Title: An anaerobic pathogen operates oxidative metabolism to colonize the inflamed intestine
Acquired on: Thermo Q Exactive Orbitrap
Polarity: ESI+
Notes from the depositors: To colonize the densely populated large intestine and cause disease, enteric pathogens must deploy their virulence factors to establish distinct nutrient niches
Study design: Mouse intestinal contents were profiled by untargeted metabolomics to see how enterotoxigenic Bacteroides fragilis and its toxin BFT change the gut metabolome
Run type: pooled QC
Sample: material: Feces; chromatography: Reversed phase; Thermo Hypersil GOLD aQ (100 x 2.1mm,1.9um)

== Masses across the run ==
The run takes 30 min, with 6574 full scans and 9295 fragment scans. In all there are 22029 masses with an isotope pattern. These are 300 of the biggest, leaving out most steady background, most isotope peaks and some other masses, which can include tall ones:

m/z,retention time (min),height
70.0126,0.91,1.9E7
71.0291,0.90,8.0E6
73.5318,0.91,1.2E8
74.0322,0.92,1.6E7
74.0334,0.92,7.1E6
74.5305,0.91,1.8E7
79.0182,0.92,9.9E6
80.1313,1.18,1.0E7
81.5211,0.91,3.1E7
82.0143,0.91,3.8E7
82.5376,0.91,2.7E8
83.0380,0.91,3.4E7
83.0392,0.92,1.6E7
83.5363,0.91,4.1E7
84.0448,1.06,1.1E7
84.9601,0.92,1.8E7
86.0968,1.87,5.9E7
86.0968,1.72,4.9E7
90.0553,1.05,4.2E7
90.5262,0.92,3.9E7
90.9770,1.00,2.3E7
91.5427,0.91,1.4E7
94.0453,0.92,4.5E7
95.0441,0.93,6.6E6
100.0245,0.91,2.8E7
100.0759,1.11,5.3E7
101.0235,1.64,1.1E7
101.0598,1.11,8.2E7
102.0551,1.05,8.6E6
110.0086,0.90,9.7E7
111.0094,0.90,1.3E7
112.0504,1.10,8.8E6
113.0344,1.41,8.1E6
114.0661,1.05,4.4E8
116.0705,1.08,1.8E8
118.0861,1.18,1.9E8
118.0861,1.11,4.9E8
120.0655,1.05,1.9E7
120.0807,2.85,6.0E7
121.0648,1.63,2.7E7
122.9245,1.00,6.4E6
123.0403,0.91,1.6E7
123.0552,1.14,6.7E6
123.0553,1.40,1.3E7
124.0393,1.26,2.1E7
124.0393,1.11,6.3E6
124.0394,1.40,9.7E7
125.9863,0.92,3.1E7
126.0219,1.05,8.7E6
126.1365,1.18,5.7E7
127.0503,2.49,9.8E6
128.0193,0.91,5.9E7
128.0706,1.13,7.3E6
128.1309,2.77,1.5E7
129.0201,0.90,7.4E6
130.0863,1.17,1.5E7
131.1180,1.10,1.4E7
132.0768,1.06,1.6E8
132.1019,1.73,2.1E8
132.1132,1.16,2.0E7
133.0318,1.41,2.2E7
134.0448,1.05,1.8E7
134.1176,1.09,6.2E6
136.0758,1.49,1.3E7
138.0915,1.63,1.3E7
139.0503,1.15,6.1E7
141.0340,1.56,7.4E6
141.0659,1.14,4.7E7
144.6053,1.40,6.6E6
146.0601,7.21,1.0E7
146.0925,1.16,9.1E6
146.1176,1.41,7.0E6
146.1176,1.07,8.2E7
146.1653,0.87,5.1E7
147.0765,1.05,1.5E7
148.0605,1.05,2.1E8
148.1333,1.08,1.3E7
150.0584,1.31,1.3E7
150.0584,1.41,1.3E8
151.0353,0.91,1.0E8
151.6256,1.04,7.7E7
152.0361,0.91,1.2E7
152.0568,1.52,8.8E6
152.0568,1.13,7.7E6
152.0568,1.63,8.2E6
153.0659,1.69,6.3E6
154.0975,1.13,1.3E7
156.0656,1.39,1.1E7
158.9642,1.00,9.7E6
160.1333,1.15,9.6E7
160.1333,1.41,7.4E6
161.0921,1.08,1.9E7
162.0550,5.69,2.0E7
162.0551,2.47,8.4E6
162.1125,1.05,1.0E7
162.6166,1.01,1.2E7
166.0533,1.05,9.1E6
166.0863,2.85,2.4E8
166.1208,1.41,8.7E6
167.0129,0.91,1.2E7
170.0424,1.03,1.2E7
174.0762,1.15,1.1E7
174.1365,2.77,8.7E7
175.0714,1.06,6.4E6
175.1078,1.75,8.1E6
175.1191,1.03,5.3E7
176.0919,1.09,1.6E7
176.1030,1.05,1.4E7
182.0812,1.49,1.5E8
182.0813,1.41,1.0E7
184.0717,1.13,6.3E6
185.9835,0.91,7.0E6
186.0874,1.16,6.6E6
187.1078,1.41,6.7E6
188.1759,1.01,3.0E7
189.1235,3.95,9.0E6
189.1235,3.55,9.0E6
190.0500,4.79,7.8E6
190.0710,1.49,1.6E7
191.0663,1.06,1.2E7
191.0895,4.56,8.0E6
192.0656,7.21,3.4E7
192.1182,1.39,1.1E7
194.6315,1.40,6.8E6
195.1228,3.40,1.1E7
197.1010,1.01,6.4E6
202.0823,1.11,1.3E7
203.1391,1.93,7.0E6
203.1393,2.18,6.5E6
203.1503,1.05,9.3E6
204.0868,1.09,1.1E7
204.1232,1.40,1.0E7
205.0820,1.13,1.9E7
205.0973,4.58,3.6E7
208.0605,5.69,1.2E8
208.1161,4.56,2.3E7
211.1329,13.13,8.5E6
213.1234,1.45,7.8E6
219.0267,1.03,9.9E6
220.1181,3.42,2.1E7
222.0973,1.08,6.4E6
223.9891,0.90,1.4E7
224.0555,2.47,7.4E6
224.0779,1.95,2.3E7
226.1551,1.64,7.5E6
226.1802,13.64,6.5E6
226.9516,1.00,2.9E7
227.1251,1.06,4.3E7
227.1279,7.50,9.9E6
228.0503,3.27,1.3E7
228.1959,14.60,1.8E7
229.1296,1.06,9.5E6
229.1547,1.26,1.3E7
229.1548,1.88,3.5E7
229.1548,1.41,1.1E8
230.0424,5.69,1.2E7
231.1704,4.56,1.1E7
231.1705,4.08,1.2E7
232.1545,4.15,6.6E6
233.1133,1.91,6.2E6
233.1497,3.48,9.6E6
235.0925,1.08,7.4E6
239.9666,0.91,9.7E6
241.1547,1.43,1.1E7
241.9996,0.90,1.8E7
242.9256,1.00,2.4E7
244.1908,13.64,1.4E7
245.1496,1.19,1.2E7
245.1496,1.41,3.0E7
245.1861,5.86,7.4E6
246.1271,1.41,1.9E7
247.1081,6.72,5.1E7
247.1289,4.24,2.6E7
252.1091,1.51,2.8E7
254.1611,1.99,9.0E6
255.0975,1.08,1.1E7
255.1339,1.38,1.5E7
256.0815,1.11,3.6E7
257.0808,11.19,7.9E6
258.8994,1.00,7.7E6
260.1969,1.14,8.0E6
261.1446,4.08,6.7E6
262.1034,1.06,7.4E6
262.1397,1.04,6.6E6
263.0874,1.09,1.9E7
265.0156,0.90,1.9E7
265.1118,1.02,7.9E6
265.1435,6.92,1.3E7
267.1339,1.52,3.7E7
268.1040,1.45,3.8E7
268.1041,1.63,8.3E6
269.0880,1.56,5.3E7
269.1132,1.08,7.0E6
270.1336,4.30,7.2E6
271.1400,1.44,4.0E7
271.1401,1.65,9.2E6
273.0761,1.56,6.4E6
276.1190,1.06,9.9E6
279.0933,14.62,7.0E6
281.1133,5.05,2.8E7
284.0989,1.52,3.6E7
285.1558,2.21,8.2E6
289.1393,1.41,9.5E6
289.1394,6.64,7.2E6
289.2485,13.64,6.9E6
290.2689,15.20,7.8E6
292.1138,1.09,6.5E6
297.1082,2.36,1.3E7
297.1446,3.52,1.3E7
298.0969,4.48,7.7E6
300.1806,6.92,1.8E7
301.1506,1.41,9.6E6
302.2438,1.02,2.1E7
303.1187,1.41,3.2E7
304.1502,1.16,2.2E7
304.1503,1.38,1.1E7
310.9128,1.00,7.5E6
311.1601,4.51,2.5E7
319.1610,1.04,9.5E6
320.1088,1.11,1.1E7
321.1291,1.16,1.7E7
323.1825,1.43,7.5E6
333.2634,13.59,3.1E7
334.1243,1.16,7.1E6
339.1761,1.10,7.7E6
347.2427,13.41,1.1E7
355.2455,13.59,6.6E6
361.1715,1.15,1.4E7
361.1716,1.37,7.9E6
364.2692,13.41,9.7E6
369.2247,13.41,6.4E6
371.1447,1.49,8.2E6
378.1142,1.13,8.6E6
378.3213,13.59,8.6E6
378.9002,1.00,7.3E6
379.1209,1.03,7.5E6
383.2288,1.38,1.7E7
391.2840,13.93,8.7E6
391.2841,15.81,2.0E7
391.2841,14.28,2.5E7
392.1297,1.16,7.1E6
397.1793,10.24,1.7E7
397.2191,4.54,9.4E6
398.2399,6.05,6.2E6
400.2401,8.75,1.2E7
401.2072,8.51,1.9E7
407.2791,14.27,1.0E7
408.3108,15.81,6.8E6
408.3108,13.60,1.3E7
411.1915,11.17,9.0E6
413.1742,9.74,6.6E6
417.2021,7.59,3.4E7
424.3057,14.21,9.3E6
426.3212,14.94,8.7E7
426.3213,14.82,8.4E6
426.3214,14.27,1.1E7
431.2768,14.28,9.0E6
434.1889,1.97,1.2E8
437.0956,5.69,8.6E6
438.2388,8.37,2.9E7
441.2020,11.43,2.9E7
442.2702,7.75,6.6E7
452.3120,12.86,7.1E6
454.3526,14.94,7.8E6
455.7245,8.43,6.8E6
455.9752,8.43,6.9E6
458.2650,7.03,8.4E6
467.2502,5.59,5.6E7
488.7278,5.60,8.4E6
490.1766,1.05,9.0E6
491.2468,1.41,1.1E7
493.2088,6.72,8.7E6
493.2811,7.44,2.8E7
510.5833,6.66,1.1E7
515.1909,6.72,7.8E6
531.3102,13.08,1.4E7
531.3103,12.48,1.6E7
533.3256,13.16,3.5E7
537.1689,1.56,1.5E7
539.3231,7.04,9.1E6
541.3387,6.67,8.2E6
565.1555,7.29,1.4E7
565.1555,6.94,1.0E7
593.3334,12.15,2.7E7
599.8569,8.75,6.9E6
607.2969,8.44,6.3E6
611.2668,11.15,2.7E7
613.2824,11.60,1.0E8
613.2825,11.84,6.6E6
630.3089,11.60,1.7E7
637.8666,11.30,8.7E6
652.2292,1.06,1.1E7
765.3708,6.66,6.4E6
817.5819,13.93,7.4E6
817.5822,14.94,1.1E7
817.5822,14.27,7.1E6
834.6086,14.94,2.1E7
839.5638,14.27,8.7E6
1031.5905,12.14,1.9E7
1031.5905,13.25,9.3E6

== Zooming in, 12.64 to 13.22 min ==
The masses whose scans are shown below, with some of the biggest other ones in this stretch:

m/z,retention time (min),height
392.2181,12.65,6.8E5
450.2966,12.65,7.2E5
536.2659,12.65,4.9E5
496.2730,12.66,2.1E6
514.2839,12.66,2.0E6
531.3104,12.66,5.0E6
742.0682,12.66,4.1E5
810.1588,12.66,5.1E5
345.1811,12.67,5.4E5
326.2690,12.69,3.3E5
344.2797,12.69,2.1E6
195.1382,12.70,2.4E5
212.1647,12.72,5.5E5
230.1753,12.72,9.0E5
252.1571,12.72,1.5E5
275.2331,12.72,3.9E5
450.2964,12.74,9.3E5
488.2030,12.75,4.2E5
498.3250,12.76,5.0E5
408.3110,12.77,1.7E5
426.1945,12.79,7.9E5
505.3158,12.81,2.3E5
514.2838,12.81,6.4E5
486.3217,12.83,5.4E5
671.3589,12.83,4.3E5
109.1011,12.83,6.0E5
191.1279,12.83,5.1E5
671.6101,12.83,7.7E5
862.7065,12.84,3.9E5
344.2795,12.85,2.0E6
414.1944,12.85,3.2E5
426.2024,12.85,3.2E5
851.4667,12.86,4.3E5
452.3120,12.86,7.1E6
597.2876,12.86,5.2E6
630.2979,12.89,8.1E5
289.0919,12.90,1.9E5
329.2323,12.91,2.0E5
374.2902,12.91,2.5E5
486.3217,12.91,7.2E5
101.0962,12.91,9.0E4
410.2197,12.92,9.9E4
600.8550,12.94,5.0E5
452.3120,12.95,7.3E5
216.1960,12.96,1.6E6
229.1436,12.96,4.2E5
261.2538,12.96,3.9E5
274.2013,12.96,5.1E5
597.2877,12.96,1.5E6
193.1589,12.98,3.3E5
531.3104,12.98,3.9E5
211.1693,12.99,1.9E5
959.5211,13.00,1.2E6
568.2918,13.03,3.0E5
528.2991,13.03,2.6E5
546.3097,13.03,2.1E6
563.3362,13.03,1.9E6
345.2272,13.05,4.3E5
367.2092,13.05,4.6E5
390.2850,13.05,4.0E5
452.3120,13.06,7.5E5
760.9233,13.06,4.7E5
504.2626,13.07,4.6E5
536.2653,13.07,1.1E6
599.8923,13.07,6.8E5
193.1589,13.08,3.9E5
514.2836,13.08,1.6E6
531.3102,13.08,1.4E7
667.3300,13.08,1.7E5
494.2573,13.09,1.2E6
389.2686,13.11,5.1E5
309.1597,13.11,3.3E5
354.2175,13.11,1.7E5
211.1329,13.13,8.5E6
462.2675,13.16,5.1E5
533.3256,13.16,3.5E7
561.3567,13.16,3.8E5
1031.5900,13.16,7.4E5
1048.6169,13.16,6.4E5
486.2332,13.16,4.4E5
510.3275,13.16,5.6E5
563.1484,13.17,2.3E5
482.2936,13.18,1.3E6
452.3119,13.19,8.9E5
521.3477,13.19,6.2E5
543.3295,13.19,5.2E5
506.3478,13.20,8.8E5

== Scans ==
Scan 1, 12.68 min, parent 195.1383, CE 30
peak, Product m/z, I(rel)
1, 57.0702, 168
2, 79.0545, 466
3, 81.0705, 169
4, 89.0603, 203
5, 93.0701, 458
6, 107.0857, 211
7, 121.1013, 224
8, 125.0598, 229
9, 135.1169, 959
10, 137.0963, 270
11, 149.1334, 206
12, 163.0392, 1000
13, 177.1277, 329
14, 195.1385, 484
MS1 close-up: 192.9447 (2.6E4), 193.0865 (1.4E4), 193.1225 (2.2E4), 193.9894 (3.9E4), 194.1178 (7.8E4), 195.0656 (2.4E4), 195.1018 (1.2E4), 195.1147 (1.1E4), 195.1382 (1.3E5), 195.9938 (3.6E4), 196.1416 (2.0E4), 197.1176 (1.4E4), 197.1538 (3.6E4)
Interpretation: Ion formula C12H19O2+; adduct and structure open. (p = 1.00).
Peak formulas, by exact mass:
- 195.1385 C12H19O2+ precursor
- 177.1277 C12H17O+ (H2O lost)
- 149.1334 C11H17+ (CH2O2 lost)
- 137.0963 C9H13O+ (C3H6O lost)
- 135.1169 C10H15+ (C2H4O2 lost)
- 125.0598 C7H9O2+ (C5H10 lost)
- 121.1013 C9H13+ (C3H6O2 lost)
- 107.0857 C8H11+ (C4H8O2 lost)
- 93.0701 C7H9+
- 81.0705 C6H9+
- 79.0545 C6H7+
- 57.0702 C4H9+

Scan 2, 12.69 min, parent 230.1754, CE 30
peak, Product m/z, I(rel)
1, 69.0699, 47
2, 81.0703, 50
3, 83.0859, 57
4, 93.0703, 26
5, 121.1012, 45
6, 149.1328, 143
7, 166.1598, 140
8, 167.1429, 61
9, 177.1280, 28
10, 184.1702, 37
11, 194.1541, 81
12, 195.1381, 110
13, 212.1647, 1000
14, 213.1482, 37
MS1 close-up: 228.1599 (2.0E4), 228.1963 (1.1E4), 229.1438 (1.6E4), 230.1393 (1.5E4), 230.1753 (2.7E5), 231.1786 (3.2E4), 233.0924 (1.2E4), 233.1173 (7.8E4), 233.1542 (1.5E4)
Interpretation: Ion formula C12H24NO3+; adduct and structure open. (p = 1.00).
Peak formulas, by exact mass:
- 212.1647 C12H22NO2+ (H2O lost)
- 195.1381 C12H19O2+ (H2O + NH3 lost)
- 194.1541 C12H20NO+ (2 H2O lost)
- 167.1429 C11H19O+ (CH5NO2 lost)
- 166.1598 C11H20N+ (CH2O2 + H2O lost)
- 149.1328 C11H17+
- 121.1012 C9H13+
- 83.0859 C6H11+
- 81.0703 C6H9+
- 69.0699 C5H9+

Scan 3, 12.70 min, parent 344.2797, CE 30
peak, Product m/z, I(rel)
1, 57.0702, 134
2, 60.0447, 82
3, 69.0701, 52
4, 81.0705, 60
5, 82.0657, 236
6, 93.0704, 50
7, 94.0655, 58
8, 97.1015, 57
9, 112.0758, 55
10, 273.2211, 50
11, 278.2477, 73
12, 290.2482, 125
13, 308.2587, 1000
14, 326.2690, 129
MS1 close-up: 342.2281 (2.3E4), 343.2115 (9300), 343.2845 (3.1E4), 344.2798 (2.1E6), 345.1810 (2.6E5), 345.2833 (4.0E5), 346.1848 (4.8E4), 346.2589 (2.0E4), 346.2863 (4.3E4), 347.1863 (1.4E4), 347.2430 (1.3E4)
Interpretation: Ion formula C19H38NO4+; adduct and structure open. (p = 1.00).
Peak formulas, by exact mass:
- 326.2690 C19H36NO3+ (H2O lost)
- 308.2587 C19H34NO2+ (2 H2O lost)
- 290.2482 C19H32NO+ (3 H2O lost)
- 278.2477 C18H32NO+
- 273.2211 C19H29O+
- 112.0758 C6H10NO+
- 97.1015 C7H13+
- 94.0655 C6H8N+
- 93.0704 C7H9+
- 82.0657 C5H8N+
- 81.0705 C6H9+
- 69.0701 C5H9+
- 60.0447 C2H6NO+
- 57.0702 C4H9+

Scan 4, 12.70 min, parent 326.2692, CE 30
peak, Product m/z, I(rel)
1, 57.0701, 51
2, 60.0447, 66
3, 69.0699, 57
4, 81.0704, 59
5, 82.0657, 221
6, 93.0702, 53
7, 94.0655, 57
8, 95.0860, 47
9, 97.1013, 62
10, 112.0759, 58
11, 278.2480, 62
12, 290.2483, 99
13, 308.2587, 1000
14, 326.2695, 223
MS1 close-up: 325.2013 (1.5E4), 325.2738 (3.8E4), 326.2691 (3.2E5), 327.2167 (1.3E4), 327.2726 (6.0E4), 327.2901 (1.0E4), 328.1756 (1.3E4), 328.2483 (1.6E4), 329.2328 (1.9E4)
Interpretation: Elutes with scan 3, which has this ion among its fragments, so it may be a piece broken off in the ion source. Going by this scan only: A weak lead: SPB 19:3;O3, C19H35NO3, [M+H]+. (p = 0.74).
Peak formulas, by exact mass:
- 326.2695 C19H36NO3+ precursor
- 308.2587 C19H34NO2+ (H2O lost)
- 290.2483 C19H32NO+ (2 H2O lost)
- 278.2480 C18H32NO+ (CH4O2 lost)
- 112.0759 C6H10NO+
- 97.1013 C7H13+
- 95.0860 C7H11+
- 94.0655 C6H8N+
- 93.0702 C7H9+
- 82.0657 C5H8N+
- 81.0704 C6H9+
- 69.0699 C5H9+
- 60.0447 C2H6NO+
- 57.0701 C4H9+

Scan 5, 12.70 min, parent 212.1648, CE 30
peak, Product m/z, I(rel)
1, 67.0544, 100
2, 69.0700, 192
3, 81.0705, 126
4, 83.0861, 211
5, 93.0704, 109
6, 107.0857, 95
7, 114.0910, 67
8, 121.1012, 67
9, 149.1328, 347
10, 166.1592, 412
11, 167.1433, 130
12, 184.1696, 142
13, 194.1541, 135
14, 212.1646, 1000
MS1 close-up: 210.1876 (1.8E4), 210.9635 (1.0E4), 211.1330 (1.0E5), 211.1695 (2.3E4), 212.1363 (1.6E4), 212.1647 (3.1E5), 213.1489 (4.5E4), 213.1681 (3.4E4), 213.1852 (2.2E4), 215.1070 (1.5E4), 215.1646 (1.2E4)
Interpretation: Appears at about the same time as scan 2, and together they fit one molecule, C12H23NO3, as [M+H]+ there and [M+H-H2O]+ here. The ion is then C12H22NO2+.
Peak formulas, by exact mass:
- 212.1646 C12H22NO2+ precursor
- 167.1433 C11H19O+ (CH3NO lost)
- 166.1592 C11H20N+ (CH2O2 lost)
- 149.1328 C11H17+ (CH5NO2 lost)
- 121.1012 C9H13+ (C3H9NO2 lost)
- 114.0910 C6H12NO+ (C6H10O lost)
- 107.0857 C8H11+
- 93.0704 C7H9+
- 83.0861 C6H11+
- 81.0705 C6H9+
- 69.0700 C5H9+
- 67.0544 C5H7+

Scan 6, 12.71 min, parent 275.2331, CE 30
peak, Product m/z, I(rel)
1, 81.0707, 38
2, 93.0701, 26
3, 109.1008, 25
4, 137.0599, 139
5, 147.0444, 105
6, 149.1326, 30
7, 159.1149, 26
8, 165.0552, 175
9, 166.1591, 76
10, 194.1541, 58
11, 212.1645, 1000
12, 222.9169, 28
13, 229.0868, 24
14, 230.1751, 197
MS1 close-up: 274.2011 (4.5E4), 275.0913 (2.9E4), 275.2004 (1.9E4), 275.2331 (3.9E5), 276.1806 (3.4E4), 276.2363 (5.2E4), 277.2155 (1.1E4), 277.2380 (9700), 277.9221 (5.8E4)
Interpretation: Likely formula C14H27NO3 ([M+NH4]+, ion C14H31N2O3+). (p = 0.72).
Chance of each structure for C14H27NO3 [M+NH4]+:
- 12-(dimethylamino)-12-oxododecanoic acid, CN(C)C(=O)CCCCCCCCCCC(=O)O, p=0.24
- 12-(ethylamino)-12-oxododecanoic acid, CCNC(=O)CCCCCCCCCCC(=O)O, p=0.21
- N-Lauroylglycine, CCCCCCCCCCCC(=O)NCC(=O)O, p=0.03
- none of these, p=0.52
Peak formulas, by exact mass:
- 230.1751 C12H24NO3+ (C2H7N lost)
- 212.1645 C12H22NO2+
- 194.1541 C12H20NO+
- 166.1591 C11H20N+
- 137.0599 C8H9O2+

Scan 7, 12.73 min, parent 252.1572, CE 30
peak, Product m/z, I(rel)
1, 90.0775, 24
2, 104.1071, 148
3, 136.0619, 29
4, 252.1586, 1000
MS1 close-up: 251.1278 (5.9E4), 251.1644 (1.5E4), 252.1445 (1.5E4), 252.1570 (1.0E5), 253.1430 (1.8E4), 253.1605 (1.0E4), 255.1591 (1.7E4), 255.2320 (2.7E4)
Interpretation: Appears at about the same time as scan 2, and the two masses fit one molecule, C12H23NO3, as [M+H]+ there and [M+Na]+ here. The ion is then C12H23NNaO3+.
Peak formulas, by exact mass:
- 252.1586 C12H23NNaO3+ precursor
- 104.1071 C5H14NO+

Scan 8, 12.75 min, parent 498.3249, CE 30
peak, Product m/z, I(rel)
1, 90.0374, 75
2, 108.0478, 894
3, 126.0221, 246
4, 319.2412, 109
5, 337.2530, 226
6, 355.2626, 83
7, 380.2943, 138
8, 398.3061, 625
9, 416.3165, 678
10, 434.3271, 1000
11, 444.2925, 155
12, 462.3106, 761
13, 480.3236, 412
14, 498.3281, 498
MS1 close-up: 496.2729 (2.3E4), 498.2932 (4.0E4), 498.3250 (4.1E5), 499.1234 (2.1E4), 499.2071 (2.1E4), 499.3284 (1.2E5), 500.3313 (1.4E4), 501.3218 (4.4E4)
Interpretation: Likely formula C27H47NO5S ([M+H]+, ion C27H48NO5S+). (p = 0.95).
Chance of each structure for C27H47NO5S [M+H]+:
- CC(CCC(=O)NCCS(C)=O)C1CCC2C3C(O)CC4CC(O)CCC4(C)C3CC(O)C12C, p=0.19
- CC(CCC(=O)NCCS(C)=O)C1CCC2C3C(O)C(O)C4CC(O)CCC4(C)C3CCC12C (in silico), p=0.11
- none of these, p=0.70
Peak formulas, by exact mass:
- 498.3281 C27H48NO5S+ precursor
- 444.2925 C27H42NO2S+ (3 H2O lost)
- 434.3271 C26H44NO4+ (CH4OS lost)
- 416.3165 C26H42NO3+
- 398.3061 C26H40NO2+
- 380.2943 C26H38NO+
- 355.2626 C24H35O2+
- 337.2530 C24H33O+
- 126.0221 C2H8NO3S+
- 108.0478 C3H10NOS+
- 90.0374 C3H8NS+

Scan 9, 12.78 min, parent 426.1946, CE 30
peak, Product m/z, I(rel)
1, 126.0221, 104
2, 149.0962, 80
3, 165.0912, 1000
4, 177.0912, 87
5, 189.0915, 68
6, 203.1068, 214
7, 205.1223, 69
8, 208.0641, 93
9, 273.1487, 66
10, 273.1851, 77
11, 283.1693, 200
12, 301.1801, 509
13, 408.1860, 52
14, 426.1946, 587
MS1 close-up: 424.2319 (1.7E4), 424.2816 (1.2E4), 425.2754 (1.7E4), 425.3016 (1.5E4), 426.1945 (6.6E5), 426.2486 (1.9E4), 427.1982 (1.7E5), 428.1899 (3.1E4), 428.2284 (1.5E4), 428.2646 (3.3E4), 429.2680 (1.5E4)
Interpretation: Ion formula C21H32NO6S+; adduct and structure open. (p = 0.90).
Peak formulas, by exact mass:
- 426.1946 C21H32NO6S+ precursor
- 301.1801 C19H25O3+
- 283.1693 C19H23O2+
- 273.1851 C18H25O2+
- 273.1487 C17H21O3+
- 208.0641 C7H14NO4S+
- 205.1223 C13H17O2+
- 203.1068 C13H15O2+
- 189.0915 C12H13O2+
- 177.0912 C11H13O2+
- 165.0912 C10H13O2+
- 149.0962 C10H13O+
- 126.0221 C2H8NO3S+

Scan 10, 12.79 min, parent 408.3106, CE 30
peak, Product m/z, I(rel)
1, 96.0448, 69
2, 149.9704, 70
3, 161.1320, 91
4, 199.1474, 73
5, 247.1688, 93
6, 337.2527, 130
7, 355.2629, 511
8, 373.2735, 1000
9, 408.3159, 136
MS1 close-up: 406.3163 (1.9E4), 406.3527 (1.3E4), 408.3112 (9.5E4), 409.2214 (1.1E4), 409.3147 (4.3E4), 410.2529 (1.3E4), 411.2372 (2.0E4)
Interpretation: Ion formula C24H42NO4+; adduct and structure open. (p = 1.00).
Peak formulas, by exact mass:
- 408.3159 C24H42NO4+ precursor
- 373.2735 C24H37O3+ (H2O + NH3 lost)
- 355.2629 C24H35O2+ (2 H2O + NH3 lost)
- 337.2527 C24H33O+
- 247.1688 C16H23O2+
- 199.1474 C15H19+
- 161.1320 C12H17+

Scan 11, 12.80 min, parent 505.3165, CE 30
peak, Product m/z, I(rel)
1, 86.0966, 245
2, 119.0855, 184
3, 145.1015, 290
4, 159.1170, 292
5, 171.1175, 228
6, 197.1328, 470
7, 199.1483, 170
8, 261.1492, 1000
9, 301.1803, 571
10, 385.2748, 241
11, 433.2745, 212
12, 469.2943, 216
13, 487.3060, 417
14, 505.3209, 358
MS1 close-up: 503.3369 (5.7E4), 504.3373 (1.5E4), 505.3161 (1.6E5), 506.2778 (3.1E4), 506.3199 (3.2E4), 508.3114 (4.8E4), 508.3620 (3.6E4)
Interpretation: Level 4: C29H45O7+.
Peak formulas, by exact mass:
- 505.3209 C29H45O7+ precursor
- 487.3060 C29H43O6+ (H2O lost)
- 469.2943 C29H41O5+ (2 H2O lost)
- 433.2745 C29H37O3+
- 385.2748 C25H37O3+
- 301.1803 C19H25O3+
- 261.1492 C16H21O3+
- 199.1483 C15H19+
- 197.1328 C15H17+
- 171.1175 C13H15+
- 159.1170 C12H15+
- 145.1015 C11H13+
- 119.0855 C9H11+

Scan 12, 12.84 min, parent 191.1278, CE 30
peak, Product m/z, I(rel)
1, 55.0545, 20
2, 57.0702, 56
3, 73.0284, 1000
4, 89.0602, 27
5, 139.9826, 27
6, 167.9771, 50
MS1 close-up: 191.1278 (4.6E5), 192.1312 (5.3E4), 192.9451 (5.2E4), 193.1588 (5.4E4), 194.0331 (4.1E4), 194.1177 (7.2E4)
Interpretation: Likely formula C9H18O4 ([M+H]+, ion C9H19O4+). (p = 0.95).
Chance of each structure for C9H18O4 [M+H]+:
- 2-(2-butoxyethoxy)ethyl formate, CCCCOCCOCCOC=O, p=0.26
- none of these, p=0.74
Peak formulas, by exact mass:
- 73.0284 C3H5O2+
- 57.0702 C4H9+

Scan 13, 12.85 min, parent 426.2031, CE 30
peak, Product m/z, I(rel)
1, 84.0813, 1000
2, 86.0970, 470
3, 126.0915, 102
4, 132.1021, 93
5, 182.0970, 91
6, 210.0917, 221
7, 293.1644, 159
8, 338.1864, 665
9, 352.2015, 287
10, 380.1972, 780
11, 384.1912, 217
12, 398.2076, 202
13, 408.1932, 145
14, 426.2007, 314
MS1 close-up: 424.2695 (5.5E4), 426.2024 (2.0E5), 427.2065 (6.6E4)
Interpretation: Ion formula C23H28N3O5+; adduct and structure open. (p = 0.97).
Peak formulas, by exact mass:
- 426.2007 C23H28N3O5+ precursor
- 408.1932 C23H26N3O4+ (H2O lost)
- 398.2076 C22H28N3O4+ (CO lost)
- 384.1912 C21H26N3O4+ (C2H2O lost)
- 380.1972 C22H26N3O3+ (CH2O2 lost)
- 352.2015 C21H26N3O2+ (C2H2O3 lost)
- 338.1864 C20H24N3O2+ (C3H4O3 lost)
- 293.1644 C19H21N2O+
- 210.0917 C14H12NO+
- 182.0970 C13H12N+
- 132.1021 C6H14NO2+
- 126.0915 C7H12NO+
- 86.0970 C5H12N+
- 84.0813 C5H10N+

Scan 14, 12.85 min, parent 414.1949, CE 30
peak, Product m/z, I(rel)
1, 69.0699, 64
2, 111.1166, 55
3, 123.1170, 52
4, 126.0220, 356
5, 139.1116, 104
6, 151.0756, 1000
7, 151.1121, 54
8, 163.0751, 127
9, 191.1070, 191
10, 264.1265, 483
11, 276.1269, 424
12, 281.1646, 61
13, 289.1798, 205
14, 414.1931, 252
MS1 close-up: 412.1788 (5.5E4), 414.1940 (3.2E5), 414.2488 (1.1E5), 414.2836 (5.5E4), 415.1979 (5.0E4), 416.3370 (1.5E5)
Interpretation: Likely formula C20H31NO6S ([M+H]+, ion C20H32NO6S+). (p = 0.97).
Chance of each structure for C20H31NO6S [M+H]+:
- Cc1c(O)cc2c(c1C)OC(C)(CCCC(C)C(=O)NCCS(=O)(=O)O)CC2 (in silico), p=0.21
- none of these, p=0.79
Peak formulas, by exact mass:
- 414.1931 C20H32NO6S+ precursor
- 289.1798 C18H25O3+
- 276.1269 C12H22NO4S+
- 264.1265 C11H22NO4S+
- 191.1070 C12H15O2+
- 163.0751 C10H11O2+
- 151.1121 C10H15O+
- 151.0756 C9H11O2+
- 139.1116 C9H15O+
- 126.0220 C2H8NO3S+
- 123.1170 C9H15+
- 111.1166 C8H15+
- 69.0699 C5H9+

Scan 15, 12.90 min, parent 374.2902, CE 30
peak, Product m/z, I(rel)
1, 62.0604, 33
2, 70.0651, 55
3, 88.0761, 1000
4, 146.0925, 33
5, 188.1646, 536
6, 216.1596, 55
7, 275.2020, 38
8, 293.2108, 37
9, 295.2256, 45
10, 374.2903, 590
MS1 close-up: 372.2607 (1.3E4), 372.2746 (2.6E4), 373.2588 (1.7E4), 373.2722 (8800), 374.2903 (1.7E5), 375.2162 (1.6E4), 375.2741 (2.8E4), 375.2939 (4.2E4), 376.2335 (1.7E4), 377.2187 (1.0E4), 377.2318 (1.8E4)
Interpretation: Likely formula C20H39NO5 ([M+H]+, ion C20H40NO5+). (p = 0.82).
Peak formulas, by exact mass:
- 374.2903 C20H40NO5+ precursor
- 216.1596 C11H22NO3+
- 188.1646 C10H22NO2+
- 88.0761 C4H10NO+
- 70.0651 C4H8N+

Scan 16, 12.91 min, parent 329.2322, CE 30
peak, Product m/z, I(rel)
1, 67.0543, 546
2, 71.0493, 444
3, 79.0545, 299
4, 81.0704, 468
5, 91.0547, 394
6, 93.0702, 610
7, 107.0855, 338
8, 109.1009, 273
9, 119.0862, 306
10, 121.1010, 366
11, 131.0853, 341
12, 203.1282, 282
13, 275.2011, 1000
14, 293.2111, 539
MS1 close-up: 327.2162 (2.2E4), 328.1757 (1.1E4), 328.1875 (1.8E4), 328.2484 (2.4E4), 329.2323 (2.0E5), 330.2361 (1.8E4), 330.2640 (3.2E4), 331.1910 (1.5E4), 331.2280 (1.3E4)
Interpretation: Ion formula C18H33O5+; adduct and structure open. (p = 1.00).
Peak formulas, by exact mass:
- 293.2111 C18H29O3+ (2 H2O lost)
- 275.2011 C18H27O2+ (3 H2O lost)
- 203.1282 C10H19O4+
- 131.0853 C10H11+
- 121.1010 C9H13+
- 119.0862 C9H11+
- 109.1009 C8H13+
- 107.0855 C8H11+
- 93.0702 C7H9+
- 91.0547 C7H7+
- 81.0704 C6H9+
- 79.0545 C6H7+
- 71.0493 C4H7O+
- 67.0543 C5H7+

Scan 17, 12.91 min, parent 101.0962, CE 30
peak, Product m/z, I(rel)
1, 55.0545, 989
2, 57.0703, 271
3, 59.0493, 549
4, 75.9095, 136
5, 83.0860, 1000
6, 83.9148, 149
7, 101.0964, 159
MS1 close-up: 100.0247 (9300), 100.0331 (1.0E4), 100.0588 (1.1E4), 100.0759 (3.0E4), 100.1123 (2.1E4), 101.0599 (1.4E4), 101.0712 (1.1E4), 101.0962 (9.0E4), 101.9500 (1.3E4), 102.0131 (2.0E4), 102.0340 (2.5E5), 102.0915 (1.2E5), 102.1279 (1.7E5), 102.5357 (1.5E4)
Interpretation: Likely formula C6H12O ([M+H]+, ion C6H13O+). (p = 0.88).
Chance of each structure for C6H12O [M+H]+:
- Ethyl isopropyl ketone, CCC(=O)C(C)C, p=0.12
- Methyl isobutyl ketone, CC(=O)CC(C)C, p=0.03
- none of these, p=0.85
Peak formulas, by exact mass:
- 101.0964 C6H13O+ precursor
- 83.0860 C6H11+ (H2O lost)
- 59.0493 C3H7O+ (C3H6 lost)
- 57.0703 C4H9+ (C2H4O lost)
- 55.0545 C4H7+ (C2H6O lost)

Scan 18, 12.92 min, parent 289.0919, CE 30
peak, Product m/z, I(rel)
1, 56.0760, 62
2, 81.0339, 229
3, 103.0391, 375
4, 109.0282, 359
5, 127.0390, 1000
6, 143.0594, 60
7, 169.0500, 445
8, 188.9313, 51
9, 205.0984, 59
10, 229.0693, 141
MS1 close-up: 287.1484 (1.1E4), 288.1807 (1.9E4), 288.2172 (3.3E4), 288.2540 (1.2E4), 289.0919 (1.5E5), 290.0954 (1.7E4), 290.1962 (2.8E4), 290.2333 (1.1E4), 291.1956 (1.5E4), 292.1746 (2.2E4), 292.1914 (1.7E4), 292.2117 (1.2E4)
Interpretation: Ion formula C12H17O8+; adduct and structure open. (p = 1.00).
Peak formulas, by exact mass:
- 169.0500 C8H9O4+
- 127.0390 C6H7O3+
- 109.0282 C6H5O2+
- 103.0391 C4H7O3+
- 81.0339 C5H5O+

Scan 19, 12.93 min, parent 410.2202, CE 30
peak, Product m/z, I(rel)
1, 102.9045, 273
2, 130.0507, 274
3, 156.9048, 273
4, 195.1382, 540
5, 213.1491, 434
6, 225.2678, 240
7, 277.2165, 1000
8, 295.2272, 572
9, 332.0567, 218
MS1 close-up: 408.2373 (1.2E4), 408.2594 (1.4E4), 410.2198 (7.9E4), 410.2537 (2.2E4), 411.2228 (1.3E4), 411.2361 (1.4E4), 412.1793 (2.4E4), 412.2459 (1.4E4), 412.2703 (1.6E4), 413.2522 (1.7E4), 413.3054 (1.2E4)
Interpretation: Ranked ion formulas (unconfirmed): C20H33N3O4P+, score 0.11.

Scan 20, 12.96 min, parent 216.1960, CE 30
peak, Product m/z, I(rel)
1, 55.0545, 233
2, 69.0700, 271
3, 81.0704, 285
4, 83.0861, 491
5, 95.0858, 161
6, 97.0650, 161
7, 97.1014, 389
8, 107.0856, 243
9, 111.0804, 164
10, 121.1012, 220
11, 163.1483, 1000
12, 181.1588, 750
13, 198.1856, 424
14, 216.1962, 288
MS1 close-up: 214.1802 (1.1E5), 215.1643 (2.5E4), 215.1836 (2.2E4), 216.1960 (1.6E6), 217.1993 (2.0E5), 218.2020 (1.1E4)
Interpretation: Ion formula C12H26NO2+; adduct and structure open. (p = 1.00).
Peak formulas, by exact mass:
- 216.1962 C12H26NO2+ precursor
- 198.1856 C12H24NO+ (H2O lost)
- 181.1588 C12H21O+ (H2O + NH3 lost)
- 163.1483 C12H19+ (2 H2O + NH3 lost)
- 121.1012 C9H13+
- 111.0804 C7H11O+
- 107.0856 C8H11+
- 97.1014 C7H13+
- 97.0650 C6H9O+
- 95.0858 C7H11+
- 83.0861 C6H11+
- 81.0704 C6H9+
- 69.0700 C5H9+
- 55.0545 C4H7+

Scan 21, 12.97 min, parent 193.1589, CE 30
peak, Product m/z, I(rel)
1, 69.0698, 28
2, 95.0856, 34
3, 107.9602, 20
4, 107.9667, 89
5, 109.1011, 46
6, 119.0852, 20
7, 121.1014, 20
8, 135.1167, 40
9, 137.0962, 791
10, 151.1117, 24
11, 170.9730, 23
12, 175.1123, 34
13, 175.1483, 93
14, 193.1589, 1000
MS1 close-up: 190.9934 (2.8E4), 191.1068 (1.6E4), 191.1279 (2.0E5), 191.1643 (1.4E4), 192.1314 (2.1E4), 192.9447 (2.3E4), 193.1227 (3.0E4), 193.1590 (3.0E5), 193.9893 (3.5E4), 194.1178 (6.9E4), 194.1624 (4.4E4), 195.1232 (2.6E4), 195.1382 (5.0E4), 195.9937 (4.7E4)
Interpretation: Ion formula C13H21O+; adduct and structure open. (p = 1.00).
Peak formulas, by exact mass:
- 193.1589 C13H21O+ precursor
- 175.1483 C13H19+ (H2O lost)
- 137.0962 C9H13O+ (C4H8 lost)
- 135.1167 C10H15+ (C3H6O lost)
- 109.1011 C8H13+ (C5H8O lost)
- 95.0856 C7H11+ (C6H10O lost)

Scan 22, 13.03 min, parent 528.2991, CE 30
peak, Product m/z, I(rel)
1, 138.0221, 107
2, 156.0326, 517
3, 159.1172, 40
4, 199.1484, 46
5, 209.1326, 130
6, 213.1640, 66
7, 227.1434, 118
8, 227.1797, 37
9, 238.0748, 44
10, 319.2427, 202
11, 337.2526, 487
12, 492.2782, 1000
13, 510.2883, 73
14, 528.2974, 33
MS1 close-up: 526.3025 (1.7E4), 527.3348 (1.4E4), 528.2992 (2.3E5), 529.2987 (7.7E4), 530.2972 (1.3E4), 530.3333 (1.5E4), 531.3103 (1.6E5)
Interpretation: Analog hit: Taurocholic acid | CC(CCC(O)=NCCS(=O)(=O)O)C1CCC2C3C(O)CC4CC(O)CCC4(C)C3CC(O)C12C | [M+H-H2O]+ | delta +30.0106 | +CH2O. 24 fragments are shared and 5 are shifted. That gives C27H46NO7S+. The formula is firmer than the structure.
Peak formulas, by exact mass:
- 528.2974 C27H46NO7S+ precursor
- 492.2782 C27H42NO5S+ (2 H2O lost)
- 337.2526 C24H33O+
- 319.2427 C24H31+
- 238.0748 C8H16NO5S+
- 227.1797 C17H23+
- 227.1434 C16H19O+
- 213.1640 C16H21+
- 209.1326 C16H17+
- 199.1484 C15H19+
- 159.1172 C12H15+
- 156.0326 C3H10NO4S+

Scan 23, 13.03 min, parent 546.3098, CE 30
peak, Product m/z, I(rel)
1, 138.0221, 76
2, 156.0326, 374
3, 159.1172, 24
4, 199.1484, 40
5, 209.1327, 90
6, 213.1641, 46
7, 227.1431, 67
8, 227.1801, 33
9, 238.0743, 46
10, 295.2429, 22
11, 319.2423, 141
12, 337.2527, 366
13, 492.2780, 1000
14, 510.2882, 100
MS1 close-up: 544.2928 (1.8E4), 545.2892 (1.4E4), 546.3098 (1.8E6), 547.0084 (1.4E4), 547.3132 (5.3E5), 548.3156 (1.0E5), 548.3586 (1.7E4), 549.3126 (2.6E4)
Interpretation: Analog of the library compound (CC(CCC(=O)NC(CS(=O)(=O)O)C(=O)O)C1CCC2C3C(O)CC4CC(O)CCC4(C)C3CC(O)C12C); mass difference -13.9793, +H2 -O. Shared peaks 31, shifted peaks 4. Likely C27H47NO8S, observed as [M+H]+. Most simply a carbonyl reduced to CH2, position undetermined. The link is tentative.
Peak formulas, by exact mass:
- 510.2882 C27H44NO6S+ (2 H2O lost)
- 492.2780 C27H42NO5S+ (3 H2O lost)
- 337.2527 C24H33O+
- 319.2423 C24H31+
- 295.2429 C22H31+
- 238.0743 C8H16NO5S+
- 227.1801 C17H23+
- 227.1431 C16H19O+
- 213.1641 C16H21+
- 209.1327 C16H17+
- 199.1484 C15H19+
- 159.1172 C12H15+
- 156.0326 C3H10NO4S+

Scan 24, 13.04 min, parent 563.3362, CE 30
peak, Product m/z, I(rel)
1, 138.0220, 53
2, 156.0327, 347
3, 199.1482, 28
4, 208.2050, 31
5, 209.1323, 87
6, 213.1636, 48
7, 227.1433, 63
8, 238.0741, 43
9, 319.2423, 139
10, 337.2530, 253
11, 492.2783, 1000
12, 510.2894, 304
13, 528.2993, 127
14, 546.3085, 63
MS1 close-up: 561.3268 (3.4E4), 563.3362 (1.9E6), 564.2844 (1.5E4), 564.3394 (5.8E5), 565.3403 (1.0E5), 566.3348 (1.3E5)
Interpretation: Comes out with scan 23, and together they fit one molecule, C27H47NO8S, as [M+H]+ there and [M+NH4]+ here. The ion is then C27H51N2O8S+.
Peak formulas, by exact mass:
- 528.2993 C27H46NO7S+ (H2O + NH3 lost)
- 510.2894 C27H44NO6S+ (2 H2O + NH3 lost)
- 492.2783 C27H42NO5S+
- 238.0741 C8H16NO5S+
- 227.1433 C16H19O+
- 213.1636 C16H21+
- 199.1482 C15H19+
- 156.0327 C3H10NO4S+

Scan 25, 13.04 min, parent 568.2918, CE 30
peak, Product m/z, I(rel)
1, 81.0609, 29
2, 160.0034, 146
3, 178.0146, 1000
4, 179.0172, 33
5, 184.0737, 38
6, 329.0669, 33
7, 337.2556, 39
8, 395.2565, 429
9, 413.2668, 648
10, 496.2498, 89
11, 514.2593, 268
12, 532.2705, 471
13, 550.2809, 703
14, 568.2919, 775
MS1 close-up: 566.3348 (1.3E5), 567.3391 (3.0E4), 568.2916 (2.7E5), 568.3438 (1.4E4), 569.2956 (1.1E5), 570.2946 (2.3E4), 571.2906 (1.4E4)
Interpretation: Comes out with scan 23, and the two masses fit one molecule, C27H47NO8S, as [M+H]+ there and [M+Na]+ here. Tentatively CC(CCC(=O)NC(CO)CS(=O)(=O)O)C1CCC2C3C(O)CC4CC(O)CCC4(C)C3CC(O)C12C (C27H47NO8S, [M+Na]+). (p = 0.70). Likely class: Steroids and steroid derivatives.
Chance of each structure for C27H47NO8S [M+Na]+:
- CC(CCC(=O)NC(CO)CS(=O)(=O)O)C1CCC2C3C(O)CC4CC(O)CCC4(C)C3CC(O)C12C, p=0.70
- none of these, p=0.30
Peak formulas, by exact mass:
- 568.2919 C27H47NNaO8S+ precursor
- 550.2809 C27H45NNaO7S+ (H2O lost)
- 413.2668 C24H38NaO4+

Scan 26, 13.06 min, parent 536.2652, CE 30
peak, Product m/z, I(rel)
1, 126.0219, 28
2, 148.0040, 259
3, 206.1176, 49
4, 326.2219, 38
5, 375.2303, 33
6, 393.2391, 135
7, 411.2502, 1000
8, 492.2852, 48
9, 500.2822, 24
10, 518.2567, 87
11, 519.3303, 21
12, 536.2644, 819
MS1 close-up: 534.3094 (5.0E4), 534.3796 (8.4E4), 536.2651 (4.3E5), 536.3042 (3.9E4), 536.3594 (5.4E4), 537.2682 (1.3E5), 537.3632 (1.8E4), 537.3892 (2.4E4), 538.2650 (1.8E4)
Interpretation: Likely CC(CCC(=O)NCCS(=O)(=O)O)C1CCC2C3C(O)CC4CC(=O)CCC4(C)C3CC(O)C12C or a close isomer (C26H43NO7S, [M+Na]+). (p = 0.78).
Chance of each structure for C26H43NO7S [M+Na]+:
- CC(CCC(=O)NCCS(=O)(=O)O)C1CCC2C3C(O)CC4CC(=O)CCC4(C)C3CC(O)C12C, p=0.14
- none of these, p=0.86
Peak formulas, by exact mass:
- 536.2644 C26H43NNaO7S+ precursor
- 518.2567 C26H41NNaO6S+ (H2O lost)
- 411.2502 C24H36NaO4+
- 206.1176 C12H16NO2+

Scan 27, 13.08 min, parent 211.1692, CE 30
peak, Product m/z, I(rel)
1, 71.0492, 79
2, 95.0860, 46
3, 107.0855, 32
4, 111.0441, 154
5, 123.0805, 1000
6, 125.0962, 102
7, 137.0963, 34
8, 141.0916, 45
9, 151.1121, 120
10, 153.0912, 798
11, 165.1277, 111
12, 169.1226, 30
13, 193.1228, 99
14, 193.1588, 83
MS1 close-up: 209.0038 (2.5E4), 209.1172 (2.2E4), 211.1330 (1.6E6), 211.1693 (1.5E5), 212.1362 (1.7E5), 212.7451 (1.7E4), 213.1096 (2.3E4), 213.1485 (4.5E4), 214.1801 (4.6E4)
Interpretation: Ion formula C13H23O2+; adduct and structure open. (p = 1.00).
Peak formulas, by exact mass:
- 193.1588 C13H21O+ (H2O lost)
- 165.1277 C11H17O+ (C2H6O lost)
- 153.0912 C9H13O2+ (C4H10 lost)
- 151.1121 C10H15O+ (C3H8O lost)
- 141.0916 C8H13O2+ (C5H10 lost)
- 125.0962 C8H13O+ (C5H10O lost)
- 123.0805 C8H11O+ (C5H12O lost)
- 111.0441 C6H7O2+
- 95.0860 C7H11+
- 71.0492 C4H7O+

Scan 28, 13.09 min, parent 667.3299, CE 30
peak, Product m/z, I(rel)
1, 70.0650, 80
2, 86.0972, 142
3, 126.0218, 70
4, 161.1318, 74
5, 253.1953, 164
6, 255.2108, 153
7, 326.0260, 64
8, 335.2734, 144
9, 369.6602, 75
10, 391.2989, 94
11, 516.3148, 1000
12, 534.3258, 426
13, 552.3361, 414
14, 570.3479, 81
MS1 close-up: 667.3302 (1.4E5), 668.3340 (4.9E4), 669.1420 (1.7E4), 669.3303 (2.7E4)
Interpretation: Fragments with one fitting formula: 70.0650 C4H8N+.

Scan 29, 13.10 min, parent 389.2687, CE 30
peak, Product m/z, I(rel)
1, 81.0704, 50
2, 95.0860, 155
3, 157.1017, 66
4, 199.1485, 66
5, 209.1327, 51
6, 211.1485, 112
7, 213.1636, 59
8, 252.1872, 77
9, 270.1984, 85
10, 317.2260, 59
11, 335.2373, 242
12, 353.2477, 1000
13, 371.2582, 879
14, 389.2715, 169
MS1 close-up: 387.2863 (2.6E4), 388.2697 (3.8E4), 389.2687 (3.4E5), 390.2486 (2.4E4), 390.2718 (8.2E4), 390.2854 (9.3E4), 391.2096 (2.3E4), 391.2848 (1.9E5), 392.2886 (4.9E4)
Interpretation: Ion formula C24H37O4+; adduct and structure open. (p = 1.00). Likely class: Steroids and steroid derivatives.
Peak formulas, by exact mass:
- 389.2715 C24H37O4+ precursor
- 371.2582 C24H35O3+ (H2O lost)
- 353.2477 C24H33O2+ (2 H2O lost)
- 335.2373 C24H31O+ (3 H2O lost)
- 317.2260 C24H29+
- 213.1636 C16H21+
- 211.1485 C16H19+
- 209.1327 C16H17+
- 199.1485 C15H19+
- 157.1017 C12H13+
- 95.0860 C7H11+
- 81.0704 C6H9+

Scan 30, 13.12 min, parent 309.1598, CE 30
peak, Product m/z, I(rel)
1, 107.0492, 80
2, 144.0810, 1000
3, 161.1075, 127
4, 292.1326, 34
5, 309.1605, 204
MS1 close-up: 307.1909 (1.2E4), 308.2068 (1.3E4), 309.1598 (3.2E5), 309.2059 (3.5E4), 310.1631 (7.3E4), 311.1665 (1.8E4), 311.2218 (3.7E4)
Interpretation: Best ion formula, uncertain: C19H21N2O2+. (p = 0.68).
Peak formulas, by exact mass:
- 309.1605 C19H21N2O2+ precursor
- 161.1075 C10H13N2+
- 144.0810 C10H10N+
- 107.0492 C7H7O+

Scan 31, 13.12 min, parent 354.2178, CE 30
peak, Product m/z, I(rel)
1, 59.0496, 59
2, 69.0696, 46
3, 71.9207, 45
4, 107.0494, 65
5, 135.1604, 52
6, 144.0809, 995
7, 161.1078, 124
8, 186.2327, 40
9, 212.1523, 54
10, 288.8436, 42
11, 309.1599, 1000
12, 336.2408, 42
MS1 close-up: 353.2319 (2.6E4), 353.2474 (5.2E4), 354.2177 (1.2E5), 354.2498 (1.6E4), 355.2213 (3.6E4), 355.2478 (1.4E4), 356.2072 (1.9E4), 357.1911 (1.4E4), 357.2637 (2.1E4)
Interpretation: Likely formula C21H24N2O2 ([M+NH4]+, ion C21H28N3O2+). (p = 0.77).
Chance of each structure for C21H24N2O2 [M+NH4]+:
- O=C(CCCCc1ccc(O)cc1)NCCc1c[nH]c2ccccc12 (in silico), p=0.07
- CCOc1ccc(CCC(=O)NCCc2c[nH]c3ccccc23)cc1 (in silico), p=0.03
- none of these, p=0.90
Peak formulas, by exact mass:
- 309.1599 C19H21N2O2+ (C2H7N lost)
- 161.1078 C10H13N2+
- 144.0809 C10H10N+
- 107.0494 C7H7O+
- 69.0696 C5H9+
- 59.0496 C3H7O+

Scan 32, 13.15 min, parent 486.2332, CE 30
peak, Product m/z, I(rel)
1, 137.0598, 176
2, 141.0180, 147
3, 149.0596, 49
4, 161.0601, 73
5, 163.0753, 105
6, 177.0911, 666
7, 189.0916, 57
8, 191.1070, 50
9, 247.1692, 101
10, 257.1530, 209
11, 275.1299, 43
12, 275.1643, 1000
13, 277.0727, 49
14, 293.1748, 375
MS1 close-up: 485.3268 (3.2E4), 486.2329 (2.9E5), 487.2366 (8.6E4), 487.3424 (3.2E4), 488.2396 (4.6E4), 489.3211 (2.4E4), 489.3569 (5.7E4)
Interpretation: Likely formula C23H32O10 ([M+NH4]+, ion C23H36NO10+). (p = 0.97).
Peak formulas, by exact mass:
- 293.1748 C17H25O4+
- 275.1643 C17H23O3+
- 257.1530 C17H21O2+
- 247.1692 C16H23O2+
- 191.1070 C12H15O2+
- 189.0916 C12H13O2+
- 177.0911 C11H13O2+
- 163.0753 C10H11O2+
- 161.0601 C10H9O2+
- 149.0596 C9H9O2+
- 141.0180 C6H5O4+
- 137.0598 C8H9O2+

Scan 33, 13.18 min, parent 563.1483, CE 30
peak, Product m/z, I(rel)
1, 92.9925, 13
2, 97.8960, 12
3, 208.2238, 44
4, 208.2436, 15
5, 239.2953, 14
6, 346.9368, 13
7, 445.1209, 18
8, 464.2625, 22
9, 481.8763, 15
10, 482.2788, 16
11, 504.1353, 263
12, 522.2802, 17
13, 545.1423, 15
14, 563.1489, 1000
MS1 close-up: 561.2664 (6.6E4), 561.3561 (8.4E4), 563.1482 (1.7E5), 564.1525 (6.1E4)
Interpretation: Ranked ion formulas (unconfirmed): C18H32N2O16P+, score 0.10.

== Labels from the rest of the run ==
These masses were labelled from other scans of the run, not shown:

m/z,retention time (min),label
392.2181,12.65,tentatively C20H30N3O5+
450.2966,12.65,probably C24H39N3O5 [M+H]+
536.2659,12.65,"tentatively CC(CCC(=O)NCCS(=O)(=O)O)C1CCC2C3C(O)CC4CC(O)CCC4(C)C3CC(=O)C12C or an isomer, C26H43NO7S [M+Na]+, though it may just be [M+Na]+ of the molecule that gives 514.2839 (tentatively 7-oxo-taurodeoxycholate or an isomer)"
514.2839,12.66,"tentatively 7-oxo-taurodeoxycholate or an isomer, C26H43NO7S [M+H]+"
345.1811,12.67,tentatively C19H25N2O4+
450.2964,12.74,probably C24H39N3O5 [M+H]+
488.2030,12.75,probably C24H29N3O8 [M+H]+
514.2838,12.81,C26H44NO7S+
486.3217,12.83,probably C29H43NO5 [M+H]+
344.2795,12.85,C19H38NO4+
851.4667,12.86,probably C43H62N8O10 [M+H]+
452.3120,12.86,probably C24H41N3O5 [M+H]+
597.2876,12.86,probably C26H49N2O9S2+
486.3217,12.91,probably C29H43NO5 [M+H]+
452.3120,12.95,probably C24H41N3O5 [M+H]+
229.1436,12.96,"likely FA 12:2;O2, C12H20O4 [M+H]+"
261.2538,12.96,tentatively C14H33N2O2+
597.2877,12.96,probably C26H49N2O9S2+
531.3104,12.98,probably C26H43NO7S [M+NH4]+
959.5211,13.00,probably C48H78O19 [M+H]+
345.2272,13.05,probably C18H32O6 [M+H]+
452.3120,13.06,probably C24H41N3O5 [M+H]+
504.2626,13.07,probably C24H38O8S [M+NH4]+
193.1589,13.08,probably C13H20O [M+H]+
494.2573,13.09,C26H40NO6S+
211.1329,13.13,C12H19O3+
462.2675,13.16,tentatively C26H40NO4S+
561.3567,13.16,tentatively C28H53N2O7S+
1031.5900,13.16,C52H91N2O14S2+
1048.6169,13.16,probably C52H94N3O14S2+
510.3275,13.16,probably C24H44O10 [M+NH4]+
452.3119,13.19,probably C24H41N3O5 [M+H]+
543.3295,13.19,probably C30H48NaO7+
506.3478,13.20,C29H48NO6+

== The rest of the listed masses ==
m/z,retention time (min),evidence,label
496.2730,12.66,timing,probably [M+H-H2O]+ of the molecule that gives 514.2839 (tentatively 7-oxo-taurodeoxycholate or an isomer)
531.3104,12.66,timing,probably [M+NH4]+ of the molecule that gives 514.2839 (tentatively 7-oxo-taurodeoxycholate or an isomer)
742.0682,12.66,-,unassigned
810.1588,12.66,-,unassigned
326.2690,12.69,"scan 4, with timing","tentatively SPB 19:3;O3, C19H35NO3 [M+H]+, though it may just be an in-source fragment of the molecule that gives 344.2797 (C19H38NO4+)"
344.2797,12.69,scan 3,C19H38NO4+
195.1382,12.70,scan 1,C12H19O2+
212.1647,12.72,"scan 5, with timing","C12H22NO2+, probably an in-source fragment of the molecule that gives 275.2331 (C14H27NO3)"
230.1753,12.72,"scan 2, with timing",probably [M+H]+ of the molecule that gives 252.1571 (C12H23NO3)
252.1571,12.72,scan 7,probably C12H23NO3 [M+Na]+
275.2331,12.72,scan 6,probably C14H27NO3 [M+NH4]+
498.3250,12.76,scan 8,probably C27H47NO5S [M+H]+
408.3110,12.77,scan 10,C24H42NO4+
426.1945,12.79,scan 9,C21H32NO6S+
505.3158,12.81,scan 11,C29H45O7+
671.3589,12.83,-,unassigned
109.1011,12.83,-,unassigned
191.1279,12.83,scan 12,probably C9H18O4 [M+H]+
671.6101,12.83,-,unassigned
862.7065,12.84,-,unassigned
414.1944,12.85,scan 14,probably C20H31NO6S [M+H]+
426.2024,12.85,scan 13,C23H28N3O5+
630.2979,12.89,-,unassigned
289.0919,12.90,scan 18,C12H17O8+
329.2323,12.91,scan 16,C18H33O5+
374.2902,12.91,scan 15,probably C20H39NO5 [M+H]+
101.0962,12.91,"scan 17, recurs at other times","probably C6H12O [M+H]+ (perhaps background, or a peak's tail)"
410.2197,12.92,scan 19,unassigned
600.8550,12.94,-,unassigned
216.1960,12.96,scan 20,C12H26NO2+
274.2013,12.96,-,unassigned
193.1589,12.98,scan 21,C13H21O+
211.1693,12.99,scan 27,C13H23O2+
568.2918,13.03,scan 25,"tentatively CC(CCC(=O)NC(CO)CS(=O)(=O)O)C1CCC2C3C(O)CC4CC(O)CCC4(C)C3CC(O)C12C, C27H47NO8S [M+Na]+"
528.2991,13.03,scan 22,C27H46NO7S+
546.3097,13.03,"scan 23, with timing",probably [M+H]+ of the molecule that gives 568.2918 (C27H47NO8S)
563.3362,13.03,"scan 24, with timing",probably [M+NH4]+ of the molecule that gives 568.2918 (C27H47NO8S)
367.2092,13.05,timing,probably [M+Na]+ of the molecule that gives 345.2272 (C18H32O6)
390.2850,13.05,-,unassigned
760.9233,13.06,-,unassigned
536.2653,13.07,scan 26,"likely CC(CCC(=O)NCCS(=O)(=O)O)C1CCC2C3C(O)CC4CC(=O)CCC4(C)C3CC(O)C12C or an isomer, C26H43NO7S [M+Na]+"
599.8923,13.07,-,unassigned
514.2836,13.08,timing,probably [M+H]+ of the molecule that gives 536.2653 (C26H43NO7S)
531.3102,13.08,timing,probably [M+NH4]+ of the molecule that gives 536.2653 (C26H43NO7S)
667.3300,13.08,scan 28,unassigned
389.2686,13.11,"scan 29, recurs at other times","C24H37O4+ (perhaps background, or a peak's tail)"
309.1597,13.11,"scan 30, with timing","C19H21N2O2+, probably an in-source fragment of the molecule that gives 354.2175 (C21H24N2O2)"
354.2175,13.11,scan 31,probably C21H24N2O2 [M+NH4]+
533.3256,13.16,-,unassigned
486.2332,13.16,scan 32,probably C23H32O10 [M+NH4]+
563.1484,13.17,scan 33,unassigned
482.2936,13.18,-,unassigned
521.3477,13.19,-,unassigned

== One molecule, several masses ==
- At 12.66 min, 3 masses probably come from one molecule, tentatively 7-oxo-taurodeoxycholate or an isomer (C26H43NO7S): 514.2839 [M+H]+, 531.3104 [M+NH4]+ and 496.2730 [M+H-H2O]+.
- At 12.72 min, 2 masses probably come from one molecule, C14H27NO3: 275.2331 [M+NH4]+ and 212.1647 fragment.
- At 12.72 min, 2 masses probably come from one molecule, C12H23NO3: 252.1571 [M+Na]+ and 230.1753 [M+H]+.
- At 13.03 min, 3 masses probably come from one molecule, tentatively CC(CCC(=O)NC(CO)CS(=O)(=O)O)C1CCC2C3C(O)CC4CC(O)CCC4(C)C3CC(O)C12C (C27H47NO8S): 568.2918 [M+Na]+, 546.3097 [M+H]+ and 563.3362 [M+NH4]+.
- At 13.05 min, 2 masses probably come from one molecule, C18H32O6: 345.2272 [M+H]+ and 367.2092 [M+Na]+.
- At 13.07 min, 3 masses probably come from one molecule, likely CC(CCC(=O)NCCS(=O)(=O)O)C1CCC2C3C(O)CC4CC(=O)CCC4(C)C3CC(O)C12C or an isomer (C26H43NO7S): 536.2653 [M+Na]+, 514.2836 [M+H]+ and 531.3102 [M+NH4]+.
- At 13.11 min, 2 masses probably come from one molecule, C21H24N2O2: 354.2175 [M+NH4]+ and 309.1597 fragment.